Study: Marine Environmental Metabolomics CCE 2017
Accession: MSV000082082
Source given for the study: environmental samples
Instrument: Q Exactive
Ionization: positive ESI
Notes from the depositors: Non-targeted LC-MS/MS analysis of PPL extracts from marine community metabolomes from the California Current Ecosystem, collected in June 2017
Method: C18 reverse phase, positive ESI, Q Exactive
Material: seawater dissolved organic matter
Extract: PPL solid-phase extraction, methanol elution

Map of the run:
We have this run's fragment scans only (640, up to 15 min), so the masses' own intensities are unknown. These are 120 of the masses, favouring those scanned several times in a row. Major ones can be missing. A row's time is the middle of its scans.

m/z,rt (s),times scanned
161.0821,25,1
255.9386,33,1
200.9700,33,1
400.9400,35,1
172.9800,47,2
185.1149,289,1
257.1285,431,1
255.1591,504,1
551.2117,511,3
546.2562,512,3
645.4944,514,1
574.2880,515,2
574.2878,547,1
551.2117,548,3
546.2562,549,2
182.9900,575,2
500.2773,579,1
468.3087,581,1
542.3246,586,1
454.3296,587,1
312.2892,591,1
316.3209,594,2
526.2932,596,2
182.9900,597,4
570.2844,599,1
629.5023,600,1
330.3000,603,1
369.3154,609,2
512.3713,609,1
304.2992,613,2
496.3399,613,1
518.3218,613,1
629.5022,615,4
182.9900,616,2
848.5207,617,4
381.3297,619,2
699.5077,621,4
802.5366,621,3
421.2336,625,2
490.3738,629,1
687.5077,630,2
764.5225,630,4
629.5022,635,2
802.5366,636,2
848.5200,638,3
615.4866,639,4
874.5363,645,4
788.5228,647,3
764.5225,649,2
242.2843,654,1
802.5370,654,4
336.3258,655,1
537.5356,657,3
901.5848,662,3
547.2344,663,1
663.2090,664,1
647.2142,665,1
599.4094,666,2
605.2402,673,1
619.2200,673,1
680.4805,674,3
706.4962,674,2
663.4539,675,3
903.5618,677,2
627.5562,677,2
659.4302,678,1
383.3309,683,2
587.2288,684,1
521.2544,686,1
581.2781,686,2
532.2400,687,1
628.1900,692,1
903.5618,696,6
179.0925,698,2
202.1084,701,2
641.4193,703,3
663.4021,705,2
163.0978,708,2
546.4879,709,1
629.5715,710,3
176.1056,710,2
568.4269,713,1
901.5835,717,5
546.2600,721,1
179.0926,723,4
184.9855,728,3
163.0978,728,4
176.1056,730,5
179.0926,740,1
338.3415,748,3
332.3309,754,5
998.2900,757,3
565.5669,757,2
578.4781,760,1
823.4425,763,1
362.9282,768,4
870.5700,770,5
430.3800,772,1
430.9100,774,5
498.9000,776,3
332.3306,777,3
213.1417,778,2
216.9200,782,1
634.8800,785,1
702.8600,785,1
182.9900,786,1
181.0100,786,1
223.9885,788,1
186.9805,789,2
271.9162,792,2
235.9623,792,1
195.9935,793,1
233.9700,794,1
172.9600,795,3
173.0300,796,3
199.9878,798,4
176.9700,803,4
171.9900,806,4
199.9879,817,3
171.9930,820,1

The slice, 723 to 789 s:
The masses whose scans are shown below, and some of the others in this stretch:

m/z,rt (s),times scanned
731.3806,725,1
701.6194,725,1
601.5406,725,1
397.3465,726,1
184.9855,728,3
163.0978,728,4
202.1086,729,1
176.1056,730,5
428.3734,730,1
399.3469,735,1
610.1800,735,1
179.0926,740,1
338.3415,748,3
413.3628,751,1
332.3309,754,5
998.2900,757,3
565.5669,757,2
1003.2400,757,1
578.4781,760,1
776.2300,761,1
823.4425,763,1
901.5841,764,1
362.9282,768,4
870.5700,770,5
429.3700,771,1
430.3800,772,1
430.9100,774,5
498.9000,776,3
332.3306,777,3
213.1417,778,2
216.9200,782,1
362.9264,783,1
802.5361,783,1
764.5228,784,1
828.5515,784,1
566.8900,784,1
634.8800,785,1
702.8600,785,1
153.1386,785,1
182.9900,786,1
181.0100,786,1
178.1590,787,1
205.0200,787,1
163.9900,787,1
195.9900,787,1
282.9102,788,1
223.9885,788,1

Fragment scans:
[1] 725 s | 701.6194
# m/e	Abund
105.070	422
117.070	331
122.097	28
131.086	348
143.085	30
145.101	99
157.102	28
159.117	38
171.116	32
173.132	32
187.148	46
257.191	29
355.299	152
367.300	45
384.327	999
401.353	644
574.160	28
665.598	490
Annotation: [M+H]+ of C44H80N2O4; a weak lead is CCCCCCC(O)CCCCCCCCCCC(=O)NCc1cccc(CNC(=O)CCCCCCCCCCC(O)CCCCCC)c1 or something close to it.
Assigned peaks: m/z 105.070 C8H9+; m/z 117.070 C9H9+; m/z 131.086 C10H11+; m/z 145.101 C11H13+; m/z 187.148 C14H19+; m/z 355.299 C25H39O+; m/z 367.300 C26H39O+; m/z 384.327 C26H42NO+; m/z 401.353 C26H45N2O+; m/z 665.598 C44H77N2O2+

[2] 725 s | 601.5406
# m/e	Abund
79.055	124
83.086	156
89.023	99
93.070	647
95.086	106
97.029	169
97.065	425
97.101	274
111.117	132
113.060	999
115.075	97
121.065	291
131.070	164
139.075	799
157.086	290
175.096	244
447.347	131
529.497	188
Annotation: Formula candidates: C36H73O6+ 0.89. The first would be C36H72O6 as [M+H]+. Under C36H73O6+: peaks explained: 529.497 C36H65O2+, 175.096 C8H15O4+, 157.086 C8H13O3+, 139.075 C8H11O2+, 131.070 C6H11O3+, 121.065 C8H9O+, 115.075 C6H11O2+, 113.060 C6H9O2+, 111.117 C8H15+, 97.101 C7H13+, 97.065 C6H9O+, 97.029 C5H5O2+, 95.086 C7H11+, 93.070 C7H9+, 89.023 C3H5O3+, 83.086 C6H11+, 79.055 C6H7+.

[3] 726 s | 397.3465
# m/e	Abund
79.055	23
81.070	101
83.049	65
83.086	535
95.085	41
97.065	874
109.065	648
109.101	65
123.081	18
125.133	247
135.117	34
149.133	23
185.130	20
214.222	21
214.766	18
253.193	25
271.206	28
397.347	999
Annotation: C28H45O+; most likely C28H44O as [M+H]+. No structure assigned.
Possible structures for C28H44O [M+H]+ (probability): CC(C)C(C)C=CC(C)C1CCC2C3CCC4=CC(=O)CCC4(C)C3CCC12C (45%); CCC(C=CCC1CCC2C3CCC4=CC(=O)CCC4(C)C3CCC12C)C(C)C (7%); CC(C)=CCCC(C)(C)C1CCC2C3CCC4=CC(=O)CCC4(C)C3CCC21C (4%); none of these (44%)
Assigned peaks: m/z 81.070 C6H9+; m/z 83.049 C5H7O+; m/z 83.086 C6H11+; m/z 95.085 C7H11+; m/z 97.065 C6H9O+; m/z 109.065 C7H9O+; m/z 109.101 C8H13+; m/z 125.133 C9H17+; m/z 397.347 C28H45O+ precursor

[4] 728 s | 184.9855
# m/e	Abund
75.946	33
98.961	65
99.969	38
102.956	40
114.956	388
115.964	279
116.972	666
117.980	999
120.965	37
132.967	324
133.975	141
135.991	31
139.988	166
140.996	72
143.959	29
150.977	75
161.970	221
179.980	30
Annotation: Likely inorganic or metal-containing ion.

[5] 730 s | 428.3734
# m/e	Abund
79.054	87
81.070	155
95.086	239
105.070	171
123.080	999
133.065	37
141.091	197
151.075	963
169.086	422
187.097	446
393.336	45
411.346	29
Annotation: Ion formula C25H50NO4+; adduct and structure open.
Assigned peaks: m/z 79.054 C6H7+; m/z 81.070 C6H9+; m/z 95.086 C7H11+; m/z 105.070 C8H9+; m/z 123.080 C8H11O+; m/z 141.091 C8H13O2+; m/z 151.075 C9H11O2+; m/z 169.086 C9H13O3+; m/z 187.097 C9H15O4+; m/z 393.336 C25H45O3+

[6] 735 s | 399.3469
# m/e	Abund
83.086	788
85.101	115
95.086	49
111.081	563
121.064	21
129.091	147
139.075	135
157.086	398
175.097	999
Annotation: [M+H]+ of C24H46O4; a weak lead is 10-O-(2-ethylbutyl) 1-O-octyl decanedioate, CCCCCCCCOC(=O)CCCCCCCCC(=O)OCC(CC)CC or something close to it.
Assigned peaks: m/z 83.086 C6H11+; m/z 85.101 C6H13+; m/z 95.086 C7H11+; m/z 111.081 C7H11O+; m/z 129.091 C7H13O2+; m/z 139.075 C8H11O2+; m/z 157.086 C8H13O3+; m/z 175.097 C8H15O4+

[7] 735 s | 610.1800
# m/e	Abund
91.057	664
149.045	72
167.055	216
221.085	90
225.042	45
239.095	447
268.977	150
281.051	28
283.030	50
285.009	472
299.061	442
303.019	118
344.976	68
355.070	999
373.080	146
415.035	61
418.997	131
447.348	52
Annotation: Likely siloxane background ion.

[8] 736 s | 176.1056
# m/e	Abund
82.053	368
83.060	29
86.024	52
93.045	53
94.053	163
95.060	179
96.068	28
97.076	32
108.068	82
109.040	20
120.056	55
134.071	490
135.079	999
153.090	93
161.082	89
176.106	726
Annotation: Low-mass fragments fit 161.082 C8H9N4+, 134.071 C7H8N3+, 120.056 C6H6N3+.

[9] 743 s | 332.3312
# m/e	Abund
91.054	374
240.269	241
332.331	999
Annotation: [M]+ of C23H42N; a weak lead is Benzyl-dimethyl-tetradecylammonium, CCCCCCCCCCCCCC[N+](C)(C)Cc1ccccc1 or something close to it. Class: Benzene and substituted derivatives.
Assigned peaks: m/z 91.054 C7H7+; m/z 240.269 C16H34N+; m/z 332.331 C23H42N+ precursor

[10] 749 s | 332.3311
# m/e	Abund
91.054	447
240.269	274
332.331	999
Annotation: [M]+ of C23H42N: Benzyl-dimethyl-tetradecylammonium, CCCCCCCCCCCCCC[N+](C)(C)Cc1ccccc1, or an isomer much like it. Class: Benzene and substituted derivatives.
Assigned peaks: m/z 91.054 C7H7+; m/z 240.269 C16H34N+; m/z 332.331 C23H42N+ precursor

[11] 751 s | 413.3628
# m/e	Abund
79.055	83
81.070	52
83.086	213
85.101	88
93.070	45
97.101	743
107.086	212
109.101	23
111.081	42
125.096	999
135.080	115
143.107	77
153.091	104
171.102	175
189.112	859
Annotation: [M+H]+ of C25H48O4; a weak lead is 1-O-heptyl 10-O-octyl decanedioate, CCCCCCCCOC(=O)CCCCCCCCC(=O)OCCCCCCC or something close to it. Class: Fatty Acyls.
Assigned peaks: m/z 79.055 C6H7+; m/z 81.070 C6H9+; m/z 83.086 C6H11+; m/z 85.101 C6H13+; m/z 93.070 C7H9+; m/z 97.101 C7H13+; m/z 107.086 C8H11+; m/z 111.081 C7H11O+; m/z 125.096 C8H13O+; m/z 135.080 C9H11O+; m/z 143.107 C8H15O2+; m/z 153.091 C9H13O2+; m/z 171.102 C9H15O3+; m/z 189.112 C9H17O4+

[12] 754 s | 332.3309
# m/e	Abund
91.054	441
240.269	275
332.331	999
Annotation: [M]+ of C23H42N: Benzyl-dimethyl-tetradecylammonium, CCCCCCCCCCCCCC[N+](C)(C)Cc1ccccc1, or an isomer much like it.
Assigned peaks: m/z 91.054 C7H7+; m/z 240.269 C16H34N+; m/z 332.331 C23H42N+ precursor

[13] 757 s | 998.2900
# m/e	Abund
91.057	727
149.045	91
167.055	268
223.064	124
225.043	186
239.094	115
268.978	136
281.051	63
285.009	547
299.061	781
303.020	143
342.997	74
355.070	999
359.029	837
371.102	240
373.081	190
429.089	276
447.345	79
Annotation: Likely siloxane background ion.

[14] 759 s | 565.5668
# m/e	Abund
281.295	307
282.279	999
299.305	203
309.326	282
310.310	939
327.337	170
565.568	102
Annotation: Likely N-[2-(hexadecanoylamino)ethyl]octadecanamide, CCCCCCCCCCCCCCCCCC(=O)NCCNC(=O)CCCCCCCCCCCCCCC or a close isomer (C36H72N2O2, [M+H]+).
Assigned peaks: m/z 281.295 C18H37N2+; m/z 282.279 C18H36NO+; m/z 309.326 C20H41N2+; m/z 310.310 C20H40NO+; m/z 327.337 C20H43N2O+; m/z 565.568 C36H73N2O2+ precursor

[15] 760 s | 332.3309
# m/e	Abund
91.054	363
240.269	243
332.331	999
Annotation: [M]+ of C23H42N: Benzyl-dimethyl-tetradecylammonium, CCCCCCCCCCCCCC[N+](C)(C)Cc1ccccc1, or an isomer much like it. Class: Benzene and substituted derivatives.
Assigned peaks: m/z 91.054 C7H7+; m/z 240.269 C16H34N+; m/z 332.331 C23H42N+ precursor

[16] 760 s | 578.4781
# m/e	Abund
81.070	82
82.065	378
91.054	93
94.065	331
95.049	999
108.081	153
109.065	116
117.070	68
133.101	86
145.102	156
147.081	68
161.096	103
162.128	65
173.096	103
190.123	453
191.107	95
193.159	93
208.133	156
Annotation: Precursor ion composition C35H64NO5+; no structure assigned.
Assigned peaks: m/z 81.070 C6H9+; m/z 82.065 C5H8N+; m/z 91.054 C7H7+; m/z 94.065 C6H8N+; m/z 95.049 C6H7O+; m/z 108.081 C7H10N+; m/z 109.065 C7H9O+; m/z 117.070 C9H9+; m/z 133.101 C10H13+; m/z 145.102 C11H13+; m/z 147.081 C10H11O+; m/z 161.096 C11H13O+; m/z 162.128 C11H16N+; m/z 173.096 C12H13O+; m/z 190.123 C12H16NO+; m/z 191.107 C12H15O2+; m/z 193.159 C13H21O+; m/z 208.133 C12H18NO2+

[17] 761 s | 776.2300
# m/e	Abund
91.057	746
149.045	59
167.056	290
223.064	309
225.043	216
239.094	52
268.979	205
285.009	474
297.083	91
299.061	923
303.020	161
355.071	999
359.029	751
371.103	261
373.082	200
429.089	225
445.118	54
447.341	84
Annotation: Likely siloxane background ion.

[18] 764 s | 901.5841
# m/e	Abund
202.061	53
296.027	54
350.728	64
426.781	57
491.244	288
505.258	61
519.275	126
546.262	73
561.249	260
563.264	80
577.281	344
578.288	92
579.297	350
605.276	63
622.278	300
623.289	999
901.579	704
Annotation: C56H77N4O6+; most likely C56H76N4O6 as [M+H]+. No structure assigned. Class: Tetrapyrroles and derivatives. A better scan would help confirm this.
Assigned peaks: m/z 202.061 C10H8N3O2+; m/z 505.258 C31H37O6+; m/z 546.262 C31H36N3O6+; m/z 561.249 C34H33N4O4+; m/z 563.264 C34H35N4O4+; m/z 577.281 C35H37N4O4+; m/z 579.297 C35H39N4O4+; m/z 605.276 C36H37N4O5+; m/z 622.278 C36H38N4O6+•; m/z 623.289 C36H39N4O6+; m/z 901.579 C56H77N4O6+ precursor

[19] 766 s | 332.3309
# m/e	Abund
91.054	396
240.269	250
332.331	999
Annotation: [M]+ of C23H42N: Benzyl-dimethyl-tetradecylammonium, CCCCCCCCCCCCCC[N+](C)(C)Cc1ccccc1, or an isomer much like it.
Assigned peaks: m/z 91.054 C7H7+; m/z 240.269 C16H34N+; m/z 332.331 C23H42N+ precursor

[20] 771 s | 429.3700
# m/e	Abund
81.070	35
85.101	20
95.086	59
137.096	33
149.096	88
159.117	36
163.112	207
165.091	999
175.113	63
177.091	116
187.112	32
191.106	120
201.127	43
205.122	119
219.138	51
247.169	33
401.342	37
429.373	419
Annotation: Formula candidates: C24H49N2O4+ 0.15. Low-mass fragments fit 165.091 C10H13O2+, 163.112 C11H15O+, 149.096 C10H13O+, 95.086 C7H11+.

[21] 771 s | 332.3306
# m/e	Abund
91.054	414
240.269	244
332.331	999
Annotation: [M]+ of C23H42N: Benzyl-dimethyl-tetradecylammonium, CCCCCCCCCCCCCC[N+](C)(C)Cc1ccccc1, or an isomer much like it.
Assigned peaks: m/z 91.054 C7H7+; m/z 240.269 C16H34N+; m/z 332.331 C23H42N+ precursor

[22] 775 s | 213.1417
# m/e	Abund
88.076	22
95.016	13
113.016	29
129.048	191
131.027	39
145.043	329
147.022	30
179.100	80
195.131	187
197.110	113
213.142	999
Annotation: Mass differences fit H2O to 195.131.

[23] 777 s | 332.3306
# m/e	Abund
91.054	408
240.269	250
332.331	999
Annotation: [M]+ of C23H42N: Benzyl-dimethyl-tetradecylammonium, CCCCCCCCCCCCCC[N+](C)(C)Cc1ccccc1, or an isomer much like it.
Assigned peaks: m/z 91.054 C7H7+; m/z 240.269 C16H34N+; m/z 332.331 C23H42N+ precursor

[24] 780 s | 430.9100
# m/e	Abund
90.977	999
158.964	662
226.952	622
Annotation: Likely salt cluster ion.

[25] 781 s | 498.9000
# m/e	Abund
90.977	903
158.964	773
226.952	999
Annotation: Likely salt cluster ion.

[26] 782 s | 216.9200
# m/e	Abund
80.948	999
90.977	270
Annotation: Likely inorganic or metal-containing ion. A better scan would help confirm this.

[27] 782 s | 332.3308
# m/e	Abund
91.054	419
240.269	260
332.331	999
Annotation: [M]+ of C23H42N: Benzyl-dimethyl-tetradecylammonium, CCCCCCCCCCCCCC[N+](C)(C)Cc1ccccc1, or an isomer much like it.
Assigned peaks: m/z 91.054 C7H7+; m/z 240.269 C16H34N+; m/z 332.331 C23H42N+ precursor

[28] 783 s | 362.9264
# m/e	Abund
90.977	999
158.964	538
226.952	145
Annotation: Likely salt cluster ion.

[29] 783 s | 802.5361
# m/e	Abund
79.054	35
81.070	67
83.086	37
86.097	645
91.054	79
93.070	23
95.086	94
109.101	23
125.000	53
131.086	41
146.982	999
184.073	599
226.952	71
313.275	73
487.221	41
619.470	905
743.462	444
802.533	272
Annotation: C44H78NNaO8P+; most likely C44H78NO8P as [M+Na]+. No structure assigned.
Assigned peaks: m/z 81.070 C6H9+; m/z 86.097 C5H12N+; m/z 91.054 C7H7+; m/z 95.086 C7H11+; m/z 131.086 C10H11+; m/z 146.982 C2H5NaO4P+; m/z 313.275 C19H37O3+; m/z 743.462 C41H69NaO8P+; m/z 802.533 C44H78NNaO8P+ precursor

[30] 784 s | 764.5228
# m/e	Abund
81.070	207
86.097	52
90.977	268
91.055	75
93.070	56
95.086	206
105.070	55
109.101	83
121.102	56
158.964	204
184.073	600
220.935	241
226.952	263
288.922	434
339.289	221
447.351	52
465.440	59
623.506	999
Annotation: Ion formula C43H75NO8P+; adduct and structure open.
Assigned peaks: m/z 81.070 C6H9+; m/z 86.097 C5H12N+; m/z 91.055 C7H7+; m/z 93.070 C7H9+; m/z 95.086 C7H11+; m/z 105.070 C8H9+; m/z 109.101 C8H13+; m/z 121.102 C9H13+; m/z 184.073 C5H15NO4P+; m/z 339.289 C21H39O3+; m/z 623.506 C41H67O4+

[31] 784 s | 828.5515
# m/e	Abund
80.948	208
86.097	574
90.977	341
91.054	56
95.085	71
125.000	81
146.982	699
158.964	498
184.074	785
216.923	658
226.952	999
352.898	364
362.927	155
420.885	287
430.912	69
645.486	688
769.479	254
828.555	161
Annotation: Best ion formula, uncertain: C46H80NNaO8P+. Some main peaks are unassigned, so the spectrum may be mixed.

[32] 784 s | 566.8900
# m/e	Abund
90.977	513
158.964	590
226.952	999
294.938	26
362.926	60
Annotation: Likely salt cluster ion.

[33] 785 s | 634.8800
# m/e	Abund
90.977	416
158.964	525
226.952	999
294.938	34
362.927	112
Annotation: Likely salt cluster ion.

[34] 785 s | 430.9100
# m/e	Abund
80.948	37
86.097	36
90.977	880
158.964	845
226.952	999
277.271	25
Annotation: Likely salt cluster ion.

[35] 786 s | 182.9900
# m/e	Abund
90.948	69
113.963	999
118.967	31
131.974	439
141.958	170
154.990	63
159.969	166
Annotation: Likely inorganic or metal-containing ion.

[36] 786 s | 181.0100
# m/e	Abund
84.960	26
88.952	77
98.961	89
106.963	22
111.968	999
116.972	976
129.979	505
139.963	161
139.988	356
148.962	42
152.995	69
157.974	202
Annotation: Likely inorganic or metal-containing ion.

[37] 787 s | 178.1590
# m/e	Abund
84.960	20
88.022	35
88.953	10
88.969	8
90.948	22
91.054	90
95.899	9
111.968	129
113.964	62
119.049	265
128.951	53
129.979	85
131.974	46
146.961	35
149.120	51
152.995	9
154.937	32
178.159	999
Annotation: Best ion formula, uncertain: C12H20N+.

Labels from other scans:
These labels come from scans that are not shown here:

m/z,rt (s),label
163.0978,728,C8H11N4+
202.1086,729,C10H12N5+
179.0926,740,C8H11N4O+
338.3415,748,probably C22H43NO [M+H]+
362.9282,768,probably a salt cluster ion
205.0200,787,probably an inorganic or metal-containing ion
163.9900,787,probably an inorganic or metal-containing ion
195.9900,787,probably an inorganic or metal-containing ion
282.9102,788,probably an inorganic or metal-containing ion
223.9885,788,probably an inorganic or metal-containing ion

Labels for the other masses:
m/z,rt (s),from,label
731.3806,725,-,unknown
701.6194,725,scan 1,"tentatively CCCCCCC(O)CCCCCCCCCCC(=O)NCc1cccc(CNC(=O)CCCCCCCCCCC(O)CCCCCC)c1 or an isomer, C44H80N2O4 [M+H]+, usually a lab contaminant"
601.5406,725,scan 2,unknown
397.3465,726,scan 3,probably C28H44O [M+H]+
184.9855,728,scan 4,probably an inorganic or metal-containing ion
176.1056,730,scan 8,unknown
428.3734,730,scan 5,C25H50NO4+
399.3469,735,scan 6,"tentatively 10-O-(2-ethylbutyl) 1-O-octyl decanedioate or an isomer, C24H46O4 [M+H]+"
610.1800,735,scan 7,probably a siloxane background ion
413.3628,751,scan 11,"tentatively 1-O-heptyl 10-O-octyl decanedioate or an isomer, C25H48O4 [M+H]+, usually a lab contaminant"
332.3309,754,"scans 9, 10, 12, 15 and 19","Benzyl-dimethyl-tetradecylammonium or an isomer, C23H42N [M]+, usually a lab contaminant"
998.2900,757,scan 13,probably a siloxane background ion
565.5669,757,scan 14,"likely N-[2-(hexadecanoylamino)ethyl]octadecanamide or an isomer, C36H72N2O2 [M+H]+, usually a lab contaminant"
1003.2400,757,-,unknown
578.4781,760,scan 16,C35H64NO5+
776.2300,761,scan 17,probably a siloxane background ion
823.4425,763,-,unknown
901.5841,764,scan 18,probably C56H76N4O6 [M+H]+
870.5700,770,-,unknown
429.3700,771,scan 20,unknown
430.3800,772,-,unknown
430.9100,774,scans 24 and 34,probably a salt cluster ion
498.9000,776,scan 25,probably a salt cluster ion
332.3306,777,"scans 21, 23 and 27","Benzyl-dimethyl-tetradecylammonium or an isomer, C23H42N [M]+, usually a lab contaminant"
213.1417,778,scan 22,unknown
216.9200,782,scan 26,probably an inorganic or metal-containing ion
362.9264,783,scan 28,probably a salt cluster ion
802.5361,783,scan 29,probably C44H78NO8P [M+Na]+
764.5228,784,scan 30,C43H75NO8P+
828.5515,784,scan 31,tentatively C46H80NNaO8P+ (the spectrum may be mixed)
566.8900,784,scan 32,probably a salt cluster ion
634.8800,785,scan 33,probably a salt cluster ion
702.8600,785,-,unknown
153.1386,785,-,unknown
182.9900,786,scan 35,probably an inorganic or metal-containing ion
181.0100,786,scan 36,probably an inorganic or metal-containing ion
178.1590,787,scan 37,tentatively C12H20N+